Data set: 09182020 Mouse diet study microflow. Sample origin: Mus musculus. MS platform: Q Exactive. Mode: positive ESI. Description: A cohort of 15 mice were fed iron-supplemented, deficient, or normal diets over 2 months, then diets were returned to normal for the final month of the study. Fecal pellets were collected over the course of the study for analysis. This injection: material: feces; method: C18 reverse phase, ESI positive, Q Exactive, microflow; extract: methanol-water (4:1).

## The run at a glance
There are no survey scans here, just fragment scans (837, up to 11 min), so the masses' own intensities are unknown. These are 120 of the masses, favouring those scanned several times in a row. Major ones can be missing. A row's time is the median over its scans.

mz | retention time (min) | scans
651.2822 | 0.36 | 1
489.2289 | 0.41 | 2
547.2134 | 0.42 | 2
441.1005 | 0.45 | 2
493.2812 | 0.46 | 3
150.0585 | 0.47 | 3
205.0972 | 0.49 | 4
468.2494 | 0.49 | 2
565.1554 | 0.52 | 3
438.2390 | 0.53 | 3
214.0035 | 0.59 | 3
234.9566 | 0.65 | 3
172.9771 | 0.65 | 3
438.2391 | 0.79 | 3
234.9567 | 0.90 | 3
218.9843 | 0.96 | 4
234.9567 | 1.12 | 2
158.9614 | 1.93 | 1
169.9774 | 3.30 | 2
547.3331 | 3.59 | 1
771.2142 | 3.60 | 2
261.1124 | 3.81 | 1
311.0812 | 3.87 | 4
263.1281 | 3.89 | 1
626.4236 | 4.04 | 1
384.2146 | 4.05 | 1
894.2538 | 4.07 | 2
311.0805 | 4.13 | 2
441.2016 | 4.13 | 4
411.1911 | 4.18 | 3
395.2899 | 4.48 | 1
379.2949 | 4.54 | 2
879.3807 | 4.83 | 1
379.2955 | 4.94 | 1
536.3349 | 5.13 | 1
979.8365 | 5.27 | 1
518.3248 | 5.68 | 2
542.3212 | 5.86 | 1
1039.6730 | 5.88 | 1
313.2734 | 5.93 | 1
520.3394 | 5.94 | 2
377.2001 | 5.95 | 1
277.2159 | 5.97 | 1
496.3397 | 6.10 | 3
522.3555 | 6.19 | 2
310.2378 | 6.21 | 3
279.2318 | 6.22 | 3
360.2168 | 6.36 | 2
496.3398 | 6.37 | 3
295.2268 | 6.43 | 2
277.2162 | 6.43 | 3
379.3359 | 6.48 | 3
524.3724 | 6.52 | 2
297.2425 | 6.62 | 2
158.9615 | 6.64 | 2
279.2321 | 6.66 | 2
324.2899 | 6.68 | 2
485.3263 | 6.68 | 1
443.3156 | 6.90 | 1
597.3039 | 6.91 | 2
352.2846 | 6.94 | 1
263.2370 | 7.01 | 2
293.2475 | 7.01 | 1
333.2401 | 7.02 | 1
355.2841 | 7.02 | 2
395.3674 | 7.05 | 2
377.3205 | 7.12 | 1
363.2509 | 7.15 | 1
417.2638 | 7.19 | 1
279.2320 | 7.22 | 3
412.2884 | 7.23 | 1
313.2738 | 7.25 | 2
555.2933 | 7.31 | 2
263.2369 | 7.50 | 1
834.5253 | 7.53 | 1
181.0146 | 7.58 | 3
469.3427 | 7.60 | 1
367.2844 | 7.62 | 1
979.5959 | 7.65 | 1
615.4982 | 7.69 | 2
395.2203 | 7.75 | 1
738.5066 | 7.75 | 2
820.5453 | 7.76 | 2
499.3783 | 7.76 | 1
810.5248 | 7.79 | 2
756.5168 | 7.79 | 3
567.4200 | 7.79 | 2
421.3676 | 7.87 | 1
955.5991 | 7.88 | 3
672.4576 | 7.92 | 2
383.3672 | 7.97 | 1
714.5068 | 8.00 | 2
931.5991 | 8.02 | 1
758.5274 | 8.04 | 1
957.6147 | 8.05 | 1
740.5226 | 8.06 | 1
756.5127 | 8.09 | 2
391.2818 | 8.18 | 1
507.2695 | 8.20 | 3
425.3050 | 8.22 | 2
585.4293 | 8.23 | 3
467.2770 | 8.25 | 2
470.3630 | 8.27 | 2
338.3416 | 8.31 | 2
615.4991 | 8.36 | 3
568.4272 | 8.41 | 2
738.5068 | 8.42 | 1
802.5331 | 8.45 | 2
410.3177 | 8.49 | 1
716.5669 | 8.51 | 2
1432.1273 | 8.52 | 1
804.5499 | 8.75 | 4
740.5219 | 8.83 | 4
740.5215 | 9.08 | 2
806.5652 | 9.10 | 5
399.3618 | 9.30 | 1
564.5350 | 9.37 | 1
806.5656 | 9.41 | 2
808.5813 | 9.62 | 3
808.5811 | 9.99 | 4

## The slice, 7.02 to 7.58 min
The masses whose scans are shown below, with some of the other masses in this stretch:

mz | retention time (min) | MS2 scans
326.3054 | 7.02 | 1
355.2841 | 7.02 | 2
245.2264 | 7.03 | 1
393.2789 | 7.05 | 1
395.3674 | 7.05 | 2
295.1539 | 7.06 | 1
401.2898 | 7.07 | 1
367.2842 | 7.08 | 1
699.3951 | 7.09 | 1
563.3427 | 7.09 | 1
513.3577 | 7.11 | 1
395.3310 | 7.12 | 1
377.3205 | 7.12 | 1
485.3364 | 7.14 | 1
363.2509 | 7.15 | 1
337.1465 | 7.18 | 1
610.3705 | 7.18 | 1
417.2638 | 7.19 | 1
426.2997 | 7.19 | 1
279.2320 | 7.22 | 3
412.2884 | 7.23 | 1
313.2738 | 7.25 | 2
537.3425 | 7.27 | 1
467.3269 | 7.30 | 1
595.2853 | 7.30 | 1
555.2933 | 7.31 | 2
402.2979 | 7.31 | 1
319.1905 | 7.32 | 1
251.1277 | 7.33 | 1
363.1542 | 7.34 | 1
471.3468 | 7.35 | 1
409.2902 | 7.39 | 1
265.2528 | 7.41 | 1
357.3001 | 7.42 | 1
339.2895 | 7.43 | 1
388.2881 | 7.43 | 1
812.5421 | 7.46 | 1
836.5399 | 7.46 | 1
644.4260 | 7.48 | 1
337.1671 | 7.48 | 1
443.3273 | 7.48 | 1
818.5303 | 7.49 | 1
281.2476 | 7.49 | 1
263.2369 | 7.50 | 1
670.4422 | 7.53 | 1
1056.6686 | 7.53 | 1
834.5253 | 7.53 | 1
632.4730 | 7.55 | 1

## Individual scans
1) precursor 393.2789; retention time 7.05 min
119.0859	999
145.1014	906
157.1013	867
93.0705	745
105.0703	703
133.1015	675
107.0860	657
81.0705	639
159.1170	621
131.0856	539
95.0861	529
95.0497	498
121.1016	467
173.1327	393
Ion C27H37O2+, likely [M+H]+ of C27H36O2; structure open. (p = 0.75).
Assigned peaks: 173.1327 = C13H17+; 159.1170 = C12H15+; 157.1013 = C12H13+; 145.1014 = C11H13+; 133.1015 = C10H13+; 131.0856 = C10H11+; 119.0859 = C9H11+; 107.0860 = C8H11+; 105.0703 = C8H9+; 95.0861 = C7H11+; 95.0497 = C6H7O+; 93.0705 = C7H9+; 81.0705 = C6H9+
Possible structures for C27H36O2 [M+H]+ (probability): 3-hydroxy-10'-apo-alpha-carotenal, CC(C=CC=O)=CC=CC=C(C)C=CC=C(C)C=CC1C(C)=CC(O)CC1(C)C, p=0.37; something else, p=0.63

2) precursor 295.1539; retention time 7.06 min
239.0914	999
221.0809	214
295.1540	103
Ion C16H23O5+, likely [M+H]+ of C16H22O5; structure open. (p = 0.96).
Assigned peaks: 295.1540 = C16H23O5+ precursor; 239.0914 = C12H15O5+ (loss of C4H8); 221.0809 = C12H13O4+ (loss of C4H10O)

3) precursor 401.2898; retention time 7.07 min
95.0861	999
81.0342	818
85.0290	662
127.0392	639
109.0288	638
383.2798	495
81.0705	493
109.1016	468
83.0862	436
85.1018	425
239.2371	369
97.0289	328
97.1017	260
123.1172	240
Composition C22H41O6+; not identified further. (p = 1.00).
Assigned peaks: 383.2798 = C22H39O5+ (loss of H2O); 239.2371 = C16H31O+; 127.0392 = C6H7O3+; 123.1172 = C9H15+; 109.1016 = C8H13+; 109.0288 = C6H5O2+; 97.1017 = C7H13+; 97.0289 = C5H5O2+; 95.0861 = C7H11+; 85.1018 = C6H13+; 85.0290 = C4H5O2+; 83.0862 = C6H11+; 81.0705 = C6H9+; 81.0342 = C5H5O+

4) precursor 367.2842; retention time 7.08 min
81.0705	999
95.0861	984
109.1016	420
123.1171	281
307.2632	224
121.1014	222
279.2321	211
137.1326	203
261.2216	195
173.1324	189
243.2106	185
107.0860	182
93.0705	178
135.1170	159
Composition C22H39O4+; not identified further. (p = 0.99). Class: Fatty Acyls.
Assigned peaks: 307.2632 = C20H35O2+ (loss of C2H4O2); 279.2321 = C18H31O2+ (loss of C4H8O2); 261.2216 = C18H29O+; 173.1324 = C13H17+; 137.1326 = C10H17+; 135.1170 = C10H15+; 123.1171 = C9H15+; 109.1016 = C8H13+; 107.0860 = C8H11+; 95.0861 = C7H11+; 93.0705 = C7H9+; 81.0705 = C6H9+

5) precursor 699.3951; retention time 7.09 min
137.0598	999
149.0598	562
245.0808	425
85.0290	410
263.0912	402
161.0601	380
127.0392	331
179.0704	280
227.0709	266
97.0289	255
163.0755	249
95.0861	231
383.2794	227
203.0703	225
Tentative composition C36H59O13+. (p = 0.76).
Assigned peaks: 383.2794 = C22H39O5+; 245.0808 = C14H13O4+; 227.0709 = C14H11O3+; 203.0703 = C12H11O3+; 179.0704 = C10H11O3+; 163.0755 = C10H11O2+; 161.0601 = C10H9O2+; 149.0598 = C9H9O2+; 137.0598 = C8H9O2+; 127.0392 = C6H7O3+; 97.0289 = C5H5O2+; 95.0861 = C7H11+; 85.0290 = C4H5O2+

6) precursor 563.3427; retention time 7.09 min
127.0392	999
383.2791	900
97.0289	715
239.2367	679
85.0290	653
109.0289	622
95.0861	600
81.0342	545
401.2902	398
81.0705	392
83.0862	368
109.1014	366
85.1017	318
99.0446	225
Tentatively alpha,alpha'-Trehalose 6-palmitate, CCCCCCCCCCCCCCCC(=O)OCC1OC(OC2OC(CO)C(O)C(O)C2O)C(O)C(O)C1O or a related isomer (C28H52O12, [M+H-H2O]+). (p = 0.52).
Assigned peaks: 401.2902 = C22H41O6+; 383.2791 = C22H39O5+; 127.0392 = C6H7O3+; 109.1014 = C8H13+; 109.0289 = C6H5O2+; 99.0446 = C5H7O2+; 97.0289 = C5H5O2+; 95.0861 = C7H11+; 85.1017 = C6H13+; 85.0290 = C4H5O2+; 83.0862 = C6H11+; 81.0705 = C6H9+; 81.0342 = C5H5O+
Possible structures for C28H52O12 [M+H-H2O]+ (probability): alpha,alpha'-Trehalose 6-palmitate, CCCCCCCCCCCCCCCC(=O)OCC1OC(OC2OC(CO)C(O)C(O)C2O)C(O)C(O)C1O, p=0.09; CCCCCCCCCCCCCCCC(=O)OCC1OC(OC2C(CO)OC(O)C(O)C2O)C(O)C(O)C1O, p=0.04; CCCCCCCCCCCCCCCC(=O)OC1C(OC2C(CO)OC(O)C(O)C2O)OC(CO)C(O)C1O, p=0.04; CCCCCCCCCCCCCCCC(=O)OC1C(CO)OC(OC2C(CO)OC(O)C(O)C2O)C(O)C1O, p=0.04; something else, p=0.79

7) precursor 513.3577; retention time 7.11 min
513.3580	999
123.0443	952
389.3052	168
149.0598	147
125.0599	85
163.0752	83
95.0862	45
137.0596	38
Composition C32H49O5+; not identified further. (p = 0.97).
Assigned peaks: 513.3580 = C32H49O5+ precursor; 389.3052 = C25H41O3+; 163.0752 = C10H11O2+; 149.0598 = C9H9O2+; 137.0596 = C8H9O2+; 125.0599 = C7H9O2+; 123.0443 = C7H7O2+; 95.0862 = C7H11+

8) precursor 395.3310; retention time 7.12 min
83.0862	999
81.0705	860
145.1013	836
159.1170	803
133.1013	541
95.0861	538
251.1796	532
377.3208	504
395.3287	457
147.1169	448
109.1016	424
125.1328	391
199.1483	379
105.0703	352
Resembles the [M+H]+ spectrum of Ergosterol (CC(C)C(C)C=CC(C)C1CCC2C3=CC=C4CC(O)CCC4(C)C3CCC21C, m/z 397.3465); the precursor differs by -H2. That gives C28H42O ([M+H]+). Suggests two fewer hydrogens (one more ring or double bond). The link is tentative.
Assigned peaks: 395.3287 = C28H43O+ precursor; 377.3208 = C28H41+ (loss of H2O); 251.1796 = C19H23+; 199.1483 = C15H19+; 159.1170 = C12H15+; 147.1169 = C11H15+; 145.1013 = C11H13+; 133.1013 = C10H13+; 125.1328 = C9H17+; 109.1016 = C8H13+; 105.0703 = C8H9+; 95.0861 = C7H11+; 83.0862 = C6H11+; 81.0705 = C6H9+

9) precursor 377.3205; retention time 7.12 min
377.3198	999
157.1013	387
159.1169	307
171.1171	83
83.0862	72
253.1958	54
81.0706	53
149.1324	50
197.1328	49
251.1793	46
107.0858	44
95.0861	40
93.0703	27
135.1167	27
Appears at about the same time as scan 8, and together they fit one molecule, C28H42O, as [M+H]+ there and [M+H-H2O]+ here. That would make the ion C28H41+.
Assigned peaks: 377.3198 = C28H41+ precursor; 253.1958 = C19H25+; 197.1328 = C15H17+; 171.1171 = C13H15+; 159.1169 = C12H15+; 157.1013 = C12H13+; 149.1324 = C11H17+; 135.1167 = C10H15+; 107.0858 = C8H11+; 95.0861 = C7H11+; 93.0703 = C7H9+; 83.0862 = C6H11+; 81.0706 = C6H9+
Possible structures for C28H44O2 [M+H-2H2O]+ (probability): CC1=C(C=CC2=CCCC3(C)C2CCC3C(C)C=CC(C)C(C)C)CC(O)CC1O, p=0.06; CC(C)C(C)C=CC(C)C1CCC2C3=C(CCC21C)C1(C)CCC(O)CC1(O)C=C3 (in silico), p=0.05; something else, p=0.89

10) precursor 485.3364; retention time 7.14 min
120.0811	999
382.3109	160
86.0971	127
Ion C29H45N2O4+, likely [M+H]+ of C29H44N2O4; structure open. (p = 0.70).
Assigned peaks: 382.3109 = C26H40NO+; 120.0811 = C8H10N+; 86.0971 = C5H12N+
Possible structures for C29H44N2O4 [M+H]+ (probability): CCCCCC=CCC=CCCCCCCCC(=O)NCC(=O)NC(Cc1ccccc1)C(=O)O (in silico), p=0.11; CCCCCC=CCC=CCCCCCCCC(=O)NC(Cc1ccccc1)C(=O)NCC(=O)O (in silico), p=0.06; something else, p=0.83

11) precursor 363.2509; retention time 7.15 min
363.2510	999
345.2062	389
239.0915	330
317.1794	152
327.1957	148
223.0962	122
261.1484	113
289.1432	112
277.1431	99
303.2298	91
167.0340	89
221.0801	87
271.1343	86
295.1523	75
Neutral losses: C2H4O2 to 303.2298. No confident formula. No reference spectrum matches.

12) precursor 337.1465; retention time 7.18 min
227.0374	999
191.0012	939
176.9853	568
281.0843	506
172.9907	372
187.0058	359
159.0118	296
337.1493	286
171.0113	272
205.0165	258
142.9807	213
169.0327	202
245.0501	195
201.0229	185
Neutral losses: C4H8 to 281.0843. No confident formula. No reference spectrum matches.

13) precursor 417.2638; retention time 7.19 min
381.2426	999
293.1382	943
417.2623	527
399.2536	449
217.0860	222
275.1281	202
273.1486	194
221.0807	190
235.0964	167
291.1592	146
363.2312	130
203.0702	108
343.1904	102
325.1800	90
Neutral losses: H2O to 399.2536. No confident formula. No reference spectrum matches.

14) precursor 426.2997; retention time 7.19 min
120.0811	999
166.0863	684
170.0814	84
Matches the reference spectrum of FA 18:3 amide of phenylalanine: C27H39NO3, ion [M+H]+. The chain is known only by its carbons and double bonds.
Assigned peaks: 166.0863 = C9H12NO2+; 120.0811 = C8H10N+

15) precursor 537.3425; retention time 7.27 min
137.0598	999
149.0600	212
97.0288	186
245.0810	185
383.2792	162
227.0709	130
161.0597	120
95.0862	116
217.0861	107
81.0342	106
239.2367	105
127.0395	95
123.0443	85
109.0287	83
Composition C30H49O8+; not identified further. (p = 0.96).
Assigned peaks: 383.2792 = C22H39O5+; 245.0810 = C14H13O4+; 227.0709 = C14H11O3+; 217.0861 = C13H13O3+; 161.0597 = C10H9O2+; 149.0600 = C9H9O2+; 137.0598 = C8H9O2+; 127.0395 = C6H7O3+; 123.0443 = C7H7O2+; 109.0287 = C6H5O2+; 97.0288 = C5H5O2+; 95.0862 = C7H11+; 81.0342 = C5H5O+

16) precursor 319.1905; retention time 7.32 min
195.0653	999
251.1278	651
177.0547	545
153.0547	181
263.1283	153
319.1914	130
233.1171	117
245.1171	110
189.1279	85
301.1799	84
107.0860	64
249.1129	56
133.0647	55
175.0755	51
Composition C19H27O4+; not identified further. (p = 1.00).
Assigned peaks: 319.1914 = C19H27O4+ precursor; 301.1799 = C19H25O3+ (loss of H2O); 263.1283 = C15H19O4+ (loss of C4H8); 251.1278 = C14H19O4+ (loss of C5H8); 249.1129 = C14H17O4+ (loss of C5H10); 245.1171 = C15H17O3+ (loss of C4H10O); 233.1171 = C14H17O3+ (loss of C5H10O); 195.0653 = C10H11O4+; 189.1279 = C13H17O+; 177.0547 = C10H9O3+; 175.0755 = C11H11O2+; 153.0547 = C8H9O3+; 133.0647 = C9H9O+; 107.0860 = C8H11+

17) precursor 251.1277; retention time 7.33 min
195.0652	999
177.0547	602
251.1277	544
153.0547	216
Composition C14H19O4+; not identified further. (p = 1.00).
Assigned peaks: 251.1277 = C14H19O4+ precursor; 195.0652 = C10H11O4+ (loss of C4H8); 177.0547 = C10H9O3+ (loss of C4H10O); 153.0547 = C8H9O3+ (loss of C6H10O)

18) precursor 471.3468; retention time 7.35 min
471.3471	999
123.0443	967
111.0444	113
Composition C30H47O4+; not identified further. (p = 0.99). Class: Phenols.
Assigned peaks: 471.3471 = C30H47O4+ precursor; 123.0443 = C7H7O2+; 111.0444 = C6H7O2+

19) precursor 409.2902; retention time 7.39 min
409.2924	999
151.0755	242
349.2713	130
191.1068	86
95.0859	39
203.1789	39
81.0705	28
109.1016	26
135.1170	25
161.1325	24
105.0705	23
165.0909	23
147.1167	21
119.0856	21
Neutral losses: C2H4O2 to 349.2713. Low-mass fragments fit 161.1325 C12H17+, 135.1170 C10H15+, 119.0856 C9H11+, 109.1016 C8H13+, 105.0705 C8H9+, 95.0859 C7H11+, 81.0705 C6H9+. Candidate ion formulas, none certain: C19H41N2O7+, score 0.18. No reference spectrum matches.

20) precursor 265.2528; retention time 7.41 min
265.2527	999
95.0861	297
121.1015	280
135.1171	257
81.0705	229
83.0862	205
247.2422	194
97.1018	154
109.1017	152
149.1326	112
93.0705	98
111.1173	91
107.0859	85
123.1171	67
Composition C18H33O+; not identified further. (p = 1.00). Class: Fatty Acyls.
Assigned peaks: 265.2527 = C18H33O+ precursor; 247.2422 = C18H31+ (loss of H2O); 149.1326 = C11H17+; 135.1171 = C10H15+; 123.1171 = C9H15+; 111.1173 = C8H15+; 109.1017 = C8H13+; 107.0859 = C8H11+; 97.1018 = C7H13+; 95.0861 = C7H11+; 93.0705 = C7H9+; 83.0862 = C6H11+; 81.0705 = C6H9+

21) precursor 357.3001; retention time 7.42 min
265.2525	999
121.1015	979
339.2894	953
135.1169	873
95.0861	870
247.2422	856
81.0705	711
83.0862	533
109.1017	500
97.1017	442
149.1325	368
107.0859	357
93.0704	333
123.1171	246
C21H40O4, seen as [M+H]+: MG 18:1. The chain is known only by its carbons and double bonds.
Assigned peaks: 339.2894 = C21H39O3+ (loss of H2O); 247.2422 = C18H31+; 149.1325 = C11H17+; 135.1169 = C10H15+; 123.1171 = C9H15+; 109.1017 = C8H13+; 107.0859 = C8H11+; 97.1017 = C7H13+; 95.0861 = C7H11+; 93.0704 = C7H9+; 83.0862 = C6H11+; 81.0705 = C6H9+

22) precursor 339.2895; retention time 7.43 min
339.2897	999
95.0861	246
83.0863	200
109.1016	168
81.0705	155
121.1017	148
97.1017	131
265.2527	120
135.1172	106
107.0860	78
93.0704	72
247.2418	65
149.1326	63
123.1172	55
Comes out with scan 21, and the two masses fit one molecule, C21H40O4, as [M+H]+ there and [M+H-H2O]+ here. So this ion is probably C21H39O3+.
Assigned peaks: 339.2897 = C21H39O3+ precursor; 265.2527 = C18H33O+ (loss of C3H6O2); 149.1326 = C11H17+; 135.1172 = C10H15+; 123.1172 = C9H15+; 109.1016 = C8H13+; 107.0860 = C8H11+; 97.1017 = C7H13+; 95.0861 = C7H11+; 93.0704 = C7H9+; 83.0863 = C6H11+; 81.0705 = C6H9+

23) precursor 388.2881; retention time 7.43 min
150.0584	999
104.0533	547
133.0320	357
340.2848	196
Neutral formula C21H41NO3S ([M+H]+); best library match Met-C16:0, SMILES CCCCCCCCCCCCCCCC(=O)NC(CCSC)C(=O)O. The spectrum does not place double bonds or branches.
Assigned peaks: 340.2848 = C20H38NO3+ (loss of CH4S); 150.0584 = C5H12NO2S+; 133.0320 = C5H9O2S+; 104.0533 = C4H10NS+

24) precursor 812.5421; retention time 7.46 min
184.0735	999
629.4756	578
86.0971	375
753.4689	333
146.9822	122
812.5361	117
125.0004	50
Tentatively CCCCCC=CCC1OC1CCCCCCCC(=O)OC(COC(=O)CCCCCCCCc1oc(CCC)c(C)c1C)COP(=O)([O-])OCC[N+](C)(C)C or a related isomer (C44H78NO10P, [M+H]+). (p = 0.50). Class: Glycerophospholipids.
Assigned peaks: 629.4756 = C32H70O9P+; 184.0735 = C5H15NO4P+; 125.0004 = C2H6O4P+; 86.0971 = C5H12N+

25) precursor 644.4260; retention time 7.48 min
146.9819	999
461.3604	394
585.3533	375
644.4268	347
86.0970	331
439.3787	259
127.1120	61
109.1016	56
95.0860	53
Neutral losses: C3H9N to 585.3533. Candidate ion formulas, none certain: C32H64NNaO8P+, score 0.86. If right, neutral C32H64NO8P, [M+Na]+. If C32H64NNaO8P+: assigned product ions: 585.3533 C29H55NaO8P+, 461.3604 C27H50NaO4+, 146.9819 C2H5NaO4P+, 127.1120 C8H15O+, 109.1016 C8H13+, 95.0860 C7H11+, 86.0970 C5H12N+. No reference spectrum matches.

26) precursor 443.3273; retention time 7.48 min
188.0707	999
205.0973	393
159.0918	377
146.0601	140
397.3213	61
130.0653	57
Neutral formula C27H42N2O3 ([M+H]+); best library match C16:0 N-Acyl Tryptophan, SMILES CCCCCCCCCCCCCCCC(=O)NC(Cc1c[nH]c2ccccc12)C(=O)O. The spectrum does not place double bonds or branches.
Assigned peaks: 397.3213 = C26H41N2O+ (loss of CH2O2); 205.0973 = C11H13N2O2+; 188.0707 = C11H10NO2+; 159.0918 = C10H11N2+; 146.0601 = C9H8NO+; 130.0653 = C9H8N+

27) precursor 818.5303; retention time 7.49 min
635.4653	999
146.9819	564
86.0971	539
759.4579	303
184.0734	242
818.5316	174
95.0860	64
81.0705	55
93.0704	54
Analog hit: PC 36:4 | [M+Na]+ | delta +13.9793 | +O -H2. Likely C44H78NO9P, observed as [M+Na]+. The link is tentative.
Assigned peaks: 818.5316 = C44H78NNaO9P+ precursor; 759.4579 = C41H69NaO9P+ (loss of C3H9N); 146.9819 = C2H5NaO4P+; 95.0860 = C7H11+; 93.0704 = C7H9+; 86.0971 = C5H12N+; 81.0705 = C6H9+

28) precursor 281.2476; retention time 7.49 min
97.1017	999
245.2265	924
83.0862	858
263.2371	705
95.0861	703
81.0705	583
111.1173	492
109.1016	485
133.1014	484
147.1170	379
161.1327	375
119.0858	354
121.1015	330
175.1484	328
Ion C18H33O2+, likely [M+H]+ of C18H32O2; structure open. (p = 0.83).
Assigned peaks: 263.2371 = C18H31O+ (loss of H2O); 245.2265 = C18H29+ (loss of 2 H2O); 147.1170 = C11H15+; 133.1014 = C10H13+; 119.0858 = C9H11+; 111.1173 = C8H15+; 109.1016 = C8H13+; 97.1017 = C7H13+; 95.0861 = C7H11+; 83.0862 = C6H11+; 81.0705 = C6H9+

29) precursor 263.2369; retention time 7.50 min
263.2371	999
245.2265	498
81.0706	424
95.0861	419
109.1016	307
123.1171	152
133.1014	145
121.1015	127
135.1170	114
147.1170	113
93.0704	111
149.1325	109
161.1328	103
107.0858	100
Comes out with scan 28, and together they fit one molecule, C18H32O2, as [M+H]+ there and [M+H-H2O]+ here. That would make the ion C18H31O+.
Assigned peaks: 263.2371 = C18H31O+ precursor; 245.2265 = C18H29+ (loss of H2O); 161.1328 = C12H17+; 149.1325 = C11H17+; 147.1170 = C11H15+; 135.1170 = C10H15+; 133.1014 = C10H13+; 123.1171 = C9H15+; 109.1016 = C8H13+; 107.0858 = C8H11+; 95.0861 = C7H11+; 93.0704 = C7H9+; 81.0706 = C6H9+

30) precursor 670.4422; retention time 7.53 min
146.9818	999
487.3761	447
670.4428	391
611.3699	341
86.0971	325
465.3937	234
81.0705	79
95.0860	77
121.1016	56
Ion C34H66NNaO8P+, likely [M+Na]+ of C34H66NO8P; structure open. (p = 0.98). Class: Glycerophospholipids.
Assigned peaks: 670.4428 = C34H66NNaO8P+ precursor; 611.3699 = C31H57NaO8P+ (loss of C3H9N); 487.3761 = C29H52NaO4+; 465.3937 = C27H54NaO4+; 146.9818 = C2H5NaO4P+; 95.0860 = C7H11+; 86.0971 = C5H12N+; 81.0705 = C6H9+

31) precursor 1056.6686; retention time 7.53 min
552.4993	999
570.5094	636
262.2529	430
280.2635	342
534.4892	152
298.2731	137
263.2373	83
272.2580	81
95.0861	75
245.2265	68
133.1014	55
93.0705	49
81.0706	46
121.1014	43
Low-mass fragments fit 133.1014 C10H13+, 95.0861 C7H11+. No confident formula. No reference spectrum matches.

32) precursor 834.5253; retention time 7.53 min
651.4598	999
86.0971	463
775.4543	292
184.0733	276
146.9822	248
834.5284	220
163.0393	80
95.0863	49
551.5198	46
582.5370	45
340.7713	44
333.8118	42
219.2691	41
Elutes with scan 24, and the two masses fit one molecule, C44H78NO10P, as [M+H]+ there and [M+Na]+ here. So this ion is probably C44H78NNaO10P+.
Assigned peaks: 834.5284 = C44H78NNaO10P+ precursor; 775.4543 = C41H69NaO10P+ (loss of C3H9N); 163.0393 = C9H7O3+; 146.9822 = C2H5NaO4P+; 95.0863 = C7H11+; 86.0971 = C5H12N+

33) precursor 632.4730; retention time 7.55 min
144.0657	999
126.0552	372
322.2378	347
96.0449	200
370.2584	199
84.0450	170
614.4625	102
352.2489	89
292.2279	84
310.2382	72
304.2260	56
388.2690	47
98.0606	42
Ion C34H66NO9+, likely [M+H]+ of C34H65NO9; structure open. (p = 0.98).
Assigned peaks: 614.4625 = C34H64NO8+ (loss of H2O); 322.2378 = C19H32NO3+; 310.2382 = C18H32NO3+; 292.2279 = C18H30NO2+; 144.0657 = C6H10NO3+; 126.0552 = C6H8NO2+; 98.0606 = C5H8NO+; 96.0449 = C5H6NO+; 84.0450 = C4H6NO+
Possible structures for C34H65NO9 [M+H]+ (probability): CCCCCCCCCCCC(O)CC(=O)NC1C(O)OC(CO)C(O)C1OC(=O)CC(O)CCCCCCCCCCC (in silico), p=0.12; CCCCCCCCCCCC(O)CC(=O)OC(CCCCCCCCCCC)CC(=O)NC(C=O)C(O)C(O)C(O)CO, p=0.08; something else, p=0.80

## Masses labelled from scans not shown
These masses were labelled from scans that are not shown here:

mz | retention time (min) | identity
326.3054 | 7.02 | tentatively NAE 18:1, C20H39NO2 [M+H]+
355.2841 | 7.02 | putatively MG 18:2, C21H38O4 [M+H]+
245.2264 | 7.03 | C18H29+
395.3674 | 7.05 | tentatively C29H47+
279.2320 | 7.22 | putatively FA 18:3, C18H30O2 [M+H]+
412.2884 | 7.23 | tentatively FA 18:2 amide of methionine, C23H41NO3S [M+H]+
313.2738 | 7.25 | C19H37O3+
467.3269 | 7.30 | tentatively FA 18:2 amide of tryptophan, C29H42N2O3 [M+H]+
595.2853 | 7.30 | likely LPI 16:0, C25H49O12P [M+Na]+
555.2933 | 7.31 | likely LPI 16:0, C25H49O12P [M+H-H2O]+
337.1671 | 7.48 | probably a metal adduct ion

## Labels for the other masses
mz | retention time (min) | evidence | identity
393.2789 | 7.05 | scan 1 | probably C27H36O2 [M+H]+
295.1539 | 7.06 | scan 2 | probably C16H22O5 [M+H]+
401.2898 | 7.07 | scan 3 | C22H41O6+
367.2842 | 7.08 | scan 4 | C22H39O4+
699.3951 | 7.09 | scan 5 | tentatively C36H59O13+
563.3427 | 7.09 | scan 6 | tentatively alpha,alpha'-Trehalose 6-palmitate or an isomer, C28H52O12 [M+H-H2O]+
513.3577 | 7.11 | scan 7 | C32H49O5+
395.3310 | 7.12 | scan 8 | probably C28H42O [M+H]+
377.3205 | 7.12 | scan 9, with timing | probably [M+H-H2O]+ of the molecule that gives 395.3310 (C28H42O)
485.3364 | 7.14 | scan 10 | probably C29H44N2O4 [M+H]+
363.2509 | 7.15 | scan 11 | not assigned
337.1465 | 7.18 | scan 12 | not assigned
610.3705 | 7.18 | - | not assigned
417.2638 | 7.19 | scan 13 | not assigned
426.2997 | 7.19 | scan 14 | putatively FA 18:3 amide of phenylalanine, C27H39NO3 [M+H]+
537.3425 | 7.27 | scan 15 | C30H49O8+
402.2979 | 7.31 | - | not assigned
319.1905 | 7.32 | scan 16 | C19H27O4+
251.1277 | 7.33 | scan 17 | C14H19O4+
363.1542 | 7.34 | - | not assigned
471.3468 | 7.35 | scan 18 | C30H47O4+
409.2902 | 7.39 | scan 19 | not assigned
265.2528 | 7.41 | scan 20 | C18H33O+
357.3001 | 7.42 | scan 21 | putatively MG 18:1, C21H40O4 [M+H]+
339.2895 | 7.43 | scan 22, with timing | probably [M+H-H2O]+ of the molecule that gives 357.3001 (putatively MG 18:1)
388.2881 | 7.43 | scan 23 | putatively Met-C16:0 or an isomer, C21H41NO3S [M+H]+
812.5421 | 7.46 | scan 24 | tentatively CCCCCC=CCC1OC1CCCCCCCC(=O)OC(COC(=O)CCCCCCCCc1oc(CCC)c(C)c1C)COP(=O)([O-])OCC[N+](C)(C)C or an isomer, C44H78NO10P [M+H]+
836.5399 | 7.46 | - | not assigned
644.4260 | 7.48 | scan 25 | not assigned
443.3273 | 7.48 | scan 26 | putatively C16:0 N-Acyl Tryptophan or an isomer, C27H42N2O3 [M+H]+
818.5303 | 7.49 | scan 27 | probably C44H78NO9P [M+Na]+
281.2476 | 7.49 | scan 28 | probably C18H32O2 [M+H]+
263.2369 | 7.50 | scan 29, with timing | probably [M+H-H2O]+ of the molecule that gives 281.2476 (C18H32O2)
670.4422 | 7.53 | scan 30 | probably C34H66NO8P [M+Na]+
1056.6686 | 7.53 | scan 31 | not assigned
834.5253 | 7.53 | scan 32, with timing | probably [M+Na]+ of the molecule that gives 812.5421 (C44H78NO10P)
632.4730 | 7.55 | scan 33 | probably C34H65NO9 [M+H]+

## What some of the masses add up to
- At 7.12 min, 2 masses probably come from one molecule, C28H42O: 395.3310 [M+H]+ and 377.3205 [M+H-H2O]+.
- At 7.42 min, 2 masses probably come from one molecule, putatively MG 18:1 (C21H40O4): 357.3001 [M+H]+ and 339.2895 [M+H-H2O]+.
- At 7.46 min, 2 masses probably come from one molecule, tentatively CCCCCC=CCC1OC1CCCCCCCC(=O)OC(COC(=O)CCCCCCCCc1oc(CCC)c(C)c1C)COP(=O)([O-])OCC[N+](C)(C)C or an isomer (C44H78NO10P): 812.5421 [M+H]+ and 834.5253 [M+Na]+.
- At 7.49 min, 2 masses probably come from one molecule, C18H32O2: 281.2476 [M+H]+ and 263.2369 [M+H-H2O]+.